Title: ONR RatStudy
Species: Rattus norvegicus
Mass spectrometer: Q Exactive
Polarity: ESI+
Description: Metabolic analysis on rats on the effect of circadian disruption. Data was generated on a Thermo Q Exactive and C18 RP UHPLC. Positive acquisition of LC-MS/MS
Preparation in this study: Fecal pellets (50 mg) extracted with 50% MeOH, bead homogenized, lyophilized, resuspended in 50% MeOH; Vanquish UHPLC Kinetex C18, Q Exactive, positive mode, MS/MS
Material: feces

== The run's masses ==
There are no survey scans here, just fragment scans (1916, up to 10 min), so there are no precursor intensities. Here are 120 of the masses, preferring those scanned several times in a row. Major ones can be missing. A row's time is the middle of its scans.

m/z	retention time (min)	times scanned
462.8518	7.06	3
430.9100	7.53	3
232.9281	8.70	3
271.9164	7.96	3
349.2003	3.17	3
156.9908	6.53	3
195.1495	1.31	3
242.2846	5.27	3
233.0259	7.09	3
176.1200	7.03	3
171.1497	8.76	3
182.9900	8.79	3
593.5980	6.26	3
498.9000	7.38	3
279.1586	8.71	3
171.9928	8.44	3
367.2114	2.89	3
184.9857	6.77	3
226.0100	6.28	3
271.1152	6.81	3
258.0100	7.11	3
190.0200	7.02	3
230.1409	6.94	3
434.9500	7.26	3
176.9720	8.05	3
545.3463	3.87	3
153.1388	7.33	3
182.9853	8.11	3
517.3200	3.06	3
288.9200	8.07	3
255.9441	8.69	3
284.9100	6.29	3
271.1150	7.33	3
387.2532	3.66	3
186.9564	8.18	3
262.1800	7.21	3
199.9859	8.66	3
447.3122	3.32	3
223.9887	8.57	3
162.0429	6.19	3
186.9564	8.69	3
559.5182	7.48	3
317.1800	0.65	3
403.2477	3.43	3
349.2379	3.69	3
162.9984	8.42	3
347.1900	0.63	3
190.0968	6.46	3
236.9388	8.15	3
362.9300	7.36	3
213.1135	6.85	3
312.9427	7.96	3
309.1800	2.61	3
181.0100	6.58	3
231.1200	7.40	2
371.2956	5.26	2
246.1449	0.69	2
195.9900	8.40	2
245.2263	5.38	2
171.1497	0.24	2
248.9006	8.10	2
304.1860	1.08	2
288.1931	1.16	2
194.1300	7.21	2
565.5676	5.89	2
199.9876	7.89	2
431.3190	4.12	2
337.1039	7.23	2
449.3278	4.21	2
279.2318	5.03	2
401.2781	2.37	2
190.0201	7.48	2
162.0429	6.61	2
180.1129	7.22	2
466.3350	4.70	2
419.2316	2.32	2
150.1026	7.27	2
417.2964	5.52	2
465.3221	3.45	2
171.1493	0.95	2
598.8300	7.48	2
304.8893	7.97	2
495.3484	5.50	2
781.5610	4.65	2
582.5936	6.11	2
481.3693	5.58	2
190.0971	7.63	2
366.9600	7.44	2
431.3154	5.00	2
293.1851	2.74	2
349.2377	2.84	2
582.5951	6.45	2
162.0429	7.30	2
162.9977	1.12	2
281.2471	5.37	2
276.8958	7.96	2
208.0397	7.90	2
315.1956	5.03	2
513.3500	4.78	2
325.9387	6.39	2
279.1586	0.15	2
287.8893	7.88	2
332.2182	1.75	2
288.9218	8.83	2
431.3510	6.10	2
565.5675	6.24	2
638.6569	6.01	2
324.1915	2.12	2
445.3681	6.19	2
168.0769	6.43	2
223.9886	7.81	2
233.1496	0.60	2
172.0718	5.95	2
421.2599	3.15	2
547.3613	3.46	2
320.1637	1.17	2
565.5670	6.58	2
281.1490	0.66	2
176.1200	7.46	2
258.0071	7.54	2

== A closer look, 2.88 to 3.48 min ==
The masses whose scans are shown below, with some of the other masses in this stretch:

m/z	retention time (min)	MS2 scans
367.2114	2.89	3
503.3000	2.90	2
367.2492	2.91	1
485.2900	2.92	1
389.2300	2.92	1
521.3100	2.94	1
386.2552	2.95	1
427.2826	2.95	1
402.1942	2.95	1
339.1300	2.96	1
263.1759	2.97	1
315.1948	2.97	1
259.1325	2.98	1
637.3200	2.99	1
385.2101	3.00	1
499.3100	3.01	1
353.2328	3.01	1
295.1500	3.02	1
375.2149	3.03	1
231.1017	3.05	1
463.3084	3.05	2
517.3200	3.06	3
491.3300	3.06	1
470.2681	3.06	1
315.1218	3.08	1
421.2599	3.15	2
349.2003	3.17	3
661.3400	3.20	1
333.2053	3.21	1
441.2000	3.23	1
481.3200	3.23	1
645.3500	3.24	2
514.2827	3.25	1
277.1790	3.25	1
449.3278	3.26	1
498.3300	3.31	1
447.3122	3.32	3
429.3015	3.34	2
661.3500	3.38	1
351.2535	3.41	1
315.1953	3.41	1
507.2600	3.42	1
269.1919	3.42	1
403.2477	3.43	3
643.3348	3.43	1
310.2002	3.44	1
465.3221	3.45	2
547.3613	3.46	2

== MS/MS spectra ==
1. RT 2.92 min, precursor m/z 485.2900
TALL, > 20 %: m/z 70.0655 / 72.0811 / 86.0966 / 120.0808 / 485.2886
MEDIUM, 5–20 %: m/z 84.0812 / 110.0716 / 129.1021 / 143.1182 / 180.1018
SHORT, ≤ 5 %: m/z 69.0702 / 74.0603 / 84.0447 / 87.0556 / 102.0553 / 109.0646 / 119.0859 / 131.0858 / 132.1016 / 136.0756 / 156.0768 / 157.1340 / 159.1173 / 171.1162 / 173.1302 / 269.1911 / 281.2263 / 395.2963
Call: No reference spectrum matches. No confident formula. Fragments with one fitting formula: 159.1173 C12H15+, 156.0768 C6H10N3O2+, 143.1182 C7H15N2O+, 120.0808 C8H10N+, 86.0966 C5H12N+, 84.0812 C5H10N+, 84.0447 C4H6NO+, 72.0811 C4H10N+, 70.0655 C4H8N+.

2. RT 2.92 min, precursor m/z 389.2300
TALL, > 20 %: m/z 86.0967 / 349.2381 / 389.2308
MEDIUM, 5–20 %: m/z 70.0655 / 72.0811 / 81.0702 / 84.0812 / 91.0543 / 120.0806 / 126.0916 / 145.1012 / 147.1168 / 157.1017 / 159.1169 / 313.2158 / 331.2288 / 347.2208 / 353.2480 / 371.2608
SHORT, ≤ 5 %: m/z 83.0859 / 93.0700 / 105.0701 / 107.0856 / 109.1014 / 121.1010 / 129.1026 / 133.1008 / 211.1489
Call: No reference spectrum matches. No confident formula. Neutral losses: C2H2O to 347.2208. Fragments with one fitting formula: 159.1169 C12H15+, 157.1017 C12H13+, 147.1168 C11H15+, 145.1012 C11H13+, 133.1008 C10H13+, 129.1026 C6H13N2O+, 121.1010 C9H13+, 120.0806 C8H10N+, 109.1014 C8H13+, 107.0856 C8H11+, 105.0701 C8H9+, 93.0700 C7H9+, 91.0543 C7H7+, 86.0967 C5H12N+, 84.0812 C5H10N+, 83.0859 C6H11+, 81.0702 C6H9+, 72.0811 C4H10N+, 70.0655 C4H8N+.

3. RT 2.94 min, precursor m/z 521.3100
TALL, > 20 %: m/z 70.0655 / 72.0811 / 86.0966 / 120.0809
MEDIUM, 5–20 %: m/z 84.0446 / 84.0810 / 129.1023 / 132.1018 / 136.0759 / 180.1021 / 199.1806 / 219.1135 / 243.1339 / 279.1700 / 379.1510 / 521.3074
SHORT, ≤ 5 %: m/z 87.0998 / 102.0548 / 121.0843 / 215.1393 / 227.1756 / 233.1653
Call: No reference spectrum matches. No confident formula. Fragments with one fitting formula: 120.0809 C8H10N+, 86.0966 C5H12N+, 84.0810 C5H10N+, 84.0446 C4H6NO+, 72.0811 C4H10N+, 70.0655 C4H8N+.

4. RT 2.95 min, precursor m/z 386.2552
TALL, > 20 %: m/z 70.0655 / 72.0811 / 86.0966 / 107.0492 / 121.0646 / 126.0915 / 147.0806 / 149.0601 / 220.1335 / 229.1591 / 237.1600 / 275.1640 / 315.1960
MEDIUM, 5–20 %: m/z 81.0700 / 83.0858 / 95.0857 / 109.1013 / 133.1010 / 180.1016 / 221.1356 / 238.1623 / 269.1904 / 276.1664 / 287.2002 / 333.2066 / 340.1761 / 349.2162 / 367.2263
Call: Best ion formula, uncertain: C20H36NO6+. A better scan would help confirm this.
Assigned peaks:
m/z 333.2066 C20H29O4+
m/z 315.1960 C20H27O3+
m/z 287.2002 C19H27O2+
m/z 275.1640 C17H23O3+
m/z 269.1904 C19H25O+
m/z 180.1016 C10H14NO2+
m/z 149.0601 C9H9O2+
m/z 147.0806 C10H11O+
m/z 133.1010 C10H13+
m/z 121.0646 C8H9O+
m/z 109.1013 C8H13+
m/z 107.0492 C7H7O+
m/z 95.0857 C7H11+
m/z 83.0858 C6H11+
m/z 81.0700 C6H9+

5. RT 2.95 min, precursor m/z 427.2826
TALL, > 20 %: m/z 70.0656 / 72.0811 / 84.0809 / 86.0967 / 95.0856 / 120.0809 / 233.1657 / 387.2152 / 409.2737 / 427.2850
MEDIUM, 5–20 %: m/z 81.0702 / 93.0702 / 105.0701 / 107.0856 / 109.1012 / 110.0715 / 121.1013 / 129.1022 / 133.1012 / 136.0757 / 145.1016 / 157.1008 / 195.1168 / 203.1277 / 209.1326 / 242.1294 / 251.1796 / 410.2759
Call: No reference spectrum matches. Tentative formulas, best first: C22H39N2O6+, score 0.23. Neutral losses: H2O to 409.2737. Fragments with one fitting formula: 157.1008 C12H13+, 145.1016 C11H13+, 133.1012 C10H13+, 121.1013 C9H13+, 120.0809 C8H10N+, 109.1012 C8H13+, 107.0856 C8H11+, 105.0701 C8H9+, 95.0856 C7H11+, 93.0702 C7H9+, 86.0967 C5H12N+, 84.0809 C5H10N+, 81.0702 C6H9+, 72.0811 C4H10N+, 70.0656 C4H8N+.

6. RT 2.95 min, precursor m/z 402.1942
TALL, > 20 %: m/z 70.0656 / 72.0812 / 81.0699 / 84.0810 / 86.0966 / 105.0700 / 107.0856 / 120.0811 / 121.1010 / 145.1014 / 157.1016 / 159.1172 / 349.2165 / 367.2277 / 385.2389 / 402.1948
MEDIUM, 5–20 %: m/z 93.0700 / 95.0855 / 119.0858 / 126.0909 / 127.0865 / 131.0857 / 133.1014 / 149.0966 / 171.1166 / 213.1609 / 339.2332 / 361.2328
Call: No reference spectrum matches. Tentative formulas, best first: C22H29ClN3O2+, score 0.39. Fragments with one fitting formula: 171.1166 C13H15+, 159.1172 C12H15+, 157.1016 C12H13+, 149.0966 C10H13O+, 145.1014 C11H13+, 133.1014 C10H13+, 131.0857 C10H11+, 121.1010 C9H13+, 120.0811 C8H10N+, 119.0858 C9H11+, 107.0856 C8H11+, 105.0700 C8H9+, 95.0855 C7H11+, 93.0700 C7H9+, 86.0966 C5H12N+, 84.0810 C5H10N+, 81.0699 C6H9+, 72.0812 C4H10N+, 70.0656 C4H8N+.

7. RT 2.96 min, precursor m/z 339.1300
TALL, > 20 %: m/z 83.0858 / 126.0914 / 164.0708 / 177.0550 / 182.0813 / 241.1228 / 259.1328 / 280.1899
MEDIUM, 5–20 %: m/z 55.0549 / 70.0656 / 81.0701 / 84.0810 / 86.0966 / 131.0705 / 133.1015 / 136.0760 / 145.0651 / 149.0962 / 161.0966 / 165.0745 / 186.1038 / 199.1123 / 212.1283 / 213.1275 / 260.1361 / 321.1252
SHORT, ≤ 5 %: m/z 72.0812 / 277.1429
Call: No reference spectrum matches. Tentative formulas, best first: C14H19N4O6+, score 0.19. Fragments with one fitting formula: 136.0760 C8H10NO+, 133.1015 C10H13+, 86.0966 C5H12N+, 84.0810 C5H10N+, 83.0858 C6H11+, 81.0701 C6H9+, 70.0656 C4H8N+, 55.0549 C4H7+.

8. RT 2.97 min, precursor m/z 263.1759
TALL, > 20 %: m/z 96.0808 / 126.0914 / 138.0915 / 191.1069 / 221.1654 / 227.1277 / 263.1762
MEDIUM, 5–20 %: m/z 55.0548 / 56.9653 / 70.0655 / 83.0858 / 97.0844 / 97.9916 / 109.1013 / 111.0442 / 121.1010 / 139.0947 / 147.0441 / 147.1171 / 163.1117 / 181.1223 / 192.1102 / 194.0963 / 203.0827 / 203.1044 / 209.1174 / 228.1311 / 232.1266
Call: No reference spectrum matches. No confident formula. Neutral losses: C2H2O to 221.1654. Fragments with one fitting formula: 147.1171 C11H15+, 121.1010 C9H13+, 109.1013 C8H13+, 96.0808 C6H10N+, 83.0858 C6H11+, 70.0655 C4H8N+, 55.0548 C4H7+.

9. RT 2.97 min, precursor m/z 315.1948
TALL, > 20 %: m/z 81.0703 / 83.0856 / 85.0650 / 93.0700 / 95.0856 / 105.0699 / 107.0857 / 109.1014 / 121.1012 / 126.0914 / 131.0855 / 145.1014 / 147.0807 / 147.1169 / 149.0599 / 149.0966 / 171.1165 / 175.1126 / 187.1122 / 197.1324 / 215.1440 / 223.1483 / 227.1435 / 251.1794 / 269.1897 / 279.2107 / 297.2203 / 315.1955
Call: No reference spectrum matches. No confident formula. Neutral losses: CH2O2 to 269.1897, CH2O2 + H2O to 251.1794. Fragments with one fitting formula: 171.1165 C13H15+, 149.0966 C10H13O+, 147.1169 C11H15+, 145.1014 C11H13+, 131.0855 C10H11+, 121.1012 C9H13+, 109.1014 C8H13+, 107.0857 C8H11+, 105.0699 C8H9+, 95.0856 C7H11+, 93.0700 C7H9+, 83.0856 C6H11+, 81.0703 C6H9+.

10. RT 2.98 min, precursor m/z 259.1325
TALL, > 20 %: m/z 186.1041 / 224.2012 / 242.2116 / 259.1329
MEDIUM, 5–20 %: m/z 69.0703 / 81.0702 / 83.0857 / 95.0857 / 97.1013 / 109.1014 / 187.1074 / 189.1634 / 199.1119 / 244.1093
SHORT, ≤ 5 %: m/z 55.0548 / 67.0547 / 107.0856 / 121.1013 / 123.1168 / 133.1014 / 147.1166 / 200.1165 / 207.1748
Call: Ion C16H19O3+, likely [M+H]+ of C16H18O3; structure open. Some main peaks are unassigned, so the spectrum may be mixed.

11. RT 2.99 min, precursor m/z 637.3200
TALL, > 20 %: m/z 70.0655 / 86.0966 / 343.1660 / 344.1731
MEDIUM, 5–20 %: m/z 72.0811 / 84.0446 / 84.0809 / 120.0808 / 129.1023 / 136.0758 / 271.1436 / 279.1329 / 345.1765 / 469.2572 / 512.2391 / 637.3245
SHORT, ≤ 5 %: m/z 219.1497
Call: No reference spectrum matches. No confident formula. Fragments with one fitting formula: 120.0808 C8H10N+, 86.0966 C5H12N+, 84.0809 C5H10N+, 84.0446 C4H6NO+, 72.0811 C4H10N+, 70.0655 C4H8N+.

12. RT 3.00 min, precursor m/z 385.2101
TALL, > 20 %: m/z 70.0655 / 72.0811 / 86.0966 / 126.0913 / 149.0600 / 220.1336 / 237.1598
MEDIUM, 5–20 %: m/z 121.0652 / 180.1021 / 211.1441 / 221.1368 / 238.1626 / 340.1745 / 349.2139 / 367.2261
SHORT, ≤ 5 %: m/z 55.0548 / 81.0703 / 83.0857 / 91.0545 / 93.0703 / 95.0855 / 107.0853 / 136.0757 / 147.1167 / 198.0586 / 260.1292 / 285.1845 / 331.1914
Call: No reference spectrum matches. No confident formula. Fragments with one fitting formula: 121.0652 C8H9O+, 86.0966 C5H12N+, 72.0811 C4H10N+, 70.0655 C4H8N+.

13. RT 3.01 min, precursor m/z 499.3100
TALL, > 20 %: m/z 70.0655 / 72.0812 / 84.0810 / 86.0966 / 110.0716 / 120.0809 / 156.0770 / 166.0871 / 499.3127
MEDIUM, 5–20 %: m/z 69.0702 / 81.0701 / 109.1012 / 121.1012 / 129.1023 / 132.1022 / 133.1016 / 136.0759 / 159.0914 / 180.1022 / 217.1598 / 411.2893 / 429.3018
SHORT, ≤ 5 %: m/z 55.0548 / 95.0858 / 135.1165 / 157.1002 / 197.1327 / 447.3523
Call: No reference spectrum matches. No confident formula. Fragments with one fitting formula: 159.0914 C10H11N2+, 135.1165 C10H15+, 133.1016 C10H13+, 132.1022 C6H14NO2+, 121.1012 C9H13+, 120.0809 C8H10N+, 109.1012 C8H13+, 95.0858 C7H11+, 86.0966 C5H12N+, 84.0810 C5H10N+, 81.0701 C6H9+, 72.0812 C4H10N+, 70.0655 C4H8N+, 69.0702 C5H9+, 55.0548 C4H7+.

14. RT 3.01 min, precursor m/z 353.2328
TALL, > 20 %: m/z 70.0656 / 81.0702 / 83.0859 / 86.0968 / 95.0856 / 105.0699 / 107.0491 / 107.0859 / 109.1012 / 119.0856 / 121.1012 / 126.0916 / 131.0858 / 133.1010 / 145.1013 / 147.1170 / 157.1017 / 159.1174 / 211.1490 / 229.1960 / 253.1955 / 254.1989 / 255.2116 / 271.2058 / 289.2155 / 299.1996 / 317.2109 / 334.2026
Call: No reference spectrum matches. No confident formula. Neutral losses: 2 H2O to 317.2109, CH2O2 + H2O to 289.2155. Fragments with one fitting formula: 159.1174 C12H15+, 147.1170 C11H15+, 145.1013 C11H13+, 133.1010 C10H13+, 131.0858 C10H11+, 121.1012 C9H13+, 119.0856 C9H11+, 109.1012 C8H13+, 107.0859 C8H11+, 105.0699 C8H9+, 95.0856 C7H11+, 86.0968 C5H12N+, 83.0859 C6H11+, 81.0702 C6H9+, 70.0656 C4H8N+.

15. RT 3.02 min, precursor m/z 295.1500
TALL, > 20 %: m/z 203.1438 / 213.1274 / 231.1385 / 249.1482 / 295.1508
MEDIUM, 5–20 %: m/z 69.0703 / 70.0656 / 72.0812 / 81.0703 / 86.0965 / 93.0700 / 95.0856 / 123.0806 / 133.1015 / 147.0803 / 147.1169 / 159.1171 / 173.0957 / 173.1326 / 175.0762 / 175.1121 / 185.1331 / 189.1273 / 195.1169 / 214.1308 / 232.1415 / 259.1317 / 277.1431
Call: Best ion formula, uncertain: C11H23N2O7+. This spectrum alone may not be enough to confirm it.

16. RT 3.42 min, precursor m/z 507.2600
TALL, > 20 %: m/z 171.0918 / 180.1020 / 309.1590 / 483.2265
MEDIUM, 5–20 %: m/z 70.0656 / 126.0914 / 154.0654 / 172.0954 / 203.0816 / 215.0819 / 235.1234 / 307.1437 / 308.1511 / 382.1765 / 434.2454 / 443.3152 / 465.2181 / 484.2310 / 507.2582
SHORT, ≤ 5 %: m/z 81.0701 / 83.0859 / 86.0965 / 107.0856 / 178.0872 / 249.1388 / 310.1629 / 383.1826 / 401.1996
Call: Best ion formula, uncertain: C28H35N4O5+.
Assigned peaks:
m/z 507.2582 C28H35N4O5+ (precursor)
m/z 434.2454 C26H32N3O3+
m/z 382.1765 C21H24N3O4+
m/z 309.1590 C19H21N2O2+
m/z 308.1511 C16H22NO5+
m/z 307.1437 C19H19N2O2+
m/z 249.1388 C17H17N2+
m/z 235.1234 C16H15N2+
m/z 215.0819 C12H11N2O2+
m/z 203.0816 C11H11N2O2+
m/z 180.1020 C10H14NO2+
m/z 178.0872 C10H12NO2+
m/z 171.0918 C11H11N2+
m/z 154.0654 C11H8N+
m/z 126.0914 C7H12NO+
m/z 107.0856 C8H11+
m/z 86.0965 C5H12N+
m/z 83.0859 C6H11+
m/z 70.0656 C4H8N+

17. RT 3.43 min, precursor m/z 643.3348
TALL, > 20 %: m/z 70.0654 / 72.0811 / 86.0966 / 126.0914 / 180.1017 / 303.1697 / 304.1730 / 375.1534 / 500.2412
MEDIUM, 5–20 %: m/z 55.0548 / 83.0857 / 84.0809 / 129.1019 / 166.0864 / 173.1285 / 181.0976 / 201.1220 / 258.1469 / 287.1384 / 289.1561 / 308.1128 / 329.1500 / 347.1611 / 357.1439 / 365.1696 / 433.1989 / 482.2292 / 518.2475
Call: Ion C33H47N4O9+, likely [M+H]+ of C33H46N4O9; structure open. A better scan would help confirm this.
Assigned peaks:
m/z 518.2475 C26H36N3O8+
m/z 482.2292 C26H32N3O6+
m/z 365.1696 C18H25N2O6+
m/z 357.1439 C19H21N2O5+
m/z 347.1611 C18H23N2O5+
m/z 329.1500 C18H21N2O4+
m/z 308.1128 C15H18NO6+
m/z 303.1697 C17H23N2O3+
m/z 289.1561 C16H21N2O3+
m/z 287.1384 C16H19N2O3+
m/z 181.0976 C9H13N2O2+
m/z 180.1017 C10H14NO2+
m/z 173.1285 C8H17N2O2+
m/z 166.0864 C9H12NO2+
m/z 129.1019 C6H13N2O+
m/z 126.0914 C7H12NO+
m/z 86.0966 C5H12N+
m/z 84.0809 C5H10N+
m/z 83.0857 C6H11+
m/z 72.0811 C4H10N+
m/z 70.0654 C4H8N+
m/z 55.0548 C4H7+

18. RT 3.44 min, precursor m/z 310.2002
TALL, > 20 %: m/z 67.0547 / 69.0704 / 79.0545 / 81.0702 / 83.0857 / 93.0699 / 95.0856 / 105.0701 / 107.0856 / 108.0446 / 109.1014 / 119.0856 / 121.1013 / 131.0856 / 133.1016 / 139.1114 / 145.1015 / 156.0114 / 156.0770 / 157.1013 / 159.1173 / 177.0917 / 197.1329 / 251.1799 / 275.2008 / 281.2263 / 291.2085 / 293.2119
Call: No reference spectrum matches. No confident formula. Fragments with one fitting formula: 159.1173 C12H15+, 145.1015 C11H13+, 133.1016 C10H13+, 131.0856 C10H11+, 121.1013 C9H13+, 119.0856 C9H11+, 109.1014 C8H13+, 107.0856 C8H11+, 105.0701 C8H9+, 95.0856 C7H11+, 93.0699 C7H9+, 83.0857 C6H11+, 81.0702 C6H9+, 79.0545 C6H7+, 69.0704 C5H9+, 67.0547 C5H7+.

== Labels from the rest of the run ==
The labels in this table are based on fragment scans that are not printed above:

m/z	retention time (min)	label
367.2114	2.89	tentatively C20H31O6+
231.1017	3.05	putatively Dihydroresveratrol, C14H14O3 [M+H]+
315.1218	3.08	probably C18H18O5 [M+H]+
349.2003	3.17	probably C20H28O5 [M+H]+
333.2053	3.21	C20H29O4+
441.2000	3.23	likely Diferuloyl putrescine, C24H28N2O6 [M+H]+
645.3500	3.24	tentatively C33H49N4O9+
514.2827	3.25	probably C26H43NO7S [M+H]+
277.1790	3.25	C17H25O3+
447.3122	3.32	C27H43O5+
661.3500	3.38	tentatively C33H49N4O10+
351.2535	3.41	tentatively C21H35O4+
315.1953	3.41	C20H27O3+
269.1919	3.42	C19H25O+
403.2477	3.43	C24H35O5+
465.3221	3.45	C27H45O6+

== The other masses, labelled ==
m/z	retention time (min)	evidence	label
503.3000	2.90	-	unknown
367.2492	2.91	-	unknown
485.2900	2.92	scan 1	unknown
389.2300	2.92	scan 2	unknown
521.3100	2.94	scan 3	unknown
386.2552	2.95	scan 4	tentatively C20H36NO6+
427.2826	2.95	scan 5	unknown
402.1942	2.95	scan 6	unknown
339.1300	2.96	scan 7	unknown
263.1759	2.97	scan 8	unknown
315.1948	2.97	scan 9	unknown
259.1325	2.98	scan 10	probably C16H18O3 [M+H]+ (the spectrum may be mixed)
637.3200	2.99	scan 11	unknown
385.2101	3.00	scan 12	unknown
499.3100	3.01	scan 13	unknown
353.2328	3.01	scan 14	unknown
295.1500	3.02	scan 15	tentatively C11H23N2O7+
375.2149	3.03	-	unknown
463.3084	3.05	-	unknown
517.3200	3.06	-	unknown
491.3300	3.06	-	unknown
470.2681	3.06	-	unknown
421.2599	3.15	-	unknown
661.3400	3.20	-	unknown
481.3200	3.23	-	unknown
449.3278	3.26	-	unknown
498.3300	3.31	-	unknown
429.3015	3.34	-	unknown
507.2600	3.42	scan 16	tentatively C28H35N4O5+
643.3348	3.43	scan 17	probably C33H46N4O9 [M+H]+
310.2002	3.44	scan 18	unknown
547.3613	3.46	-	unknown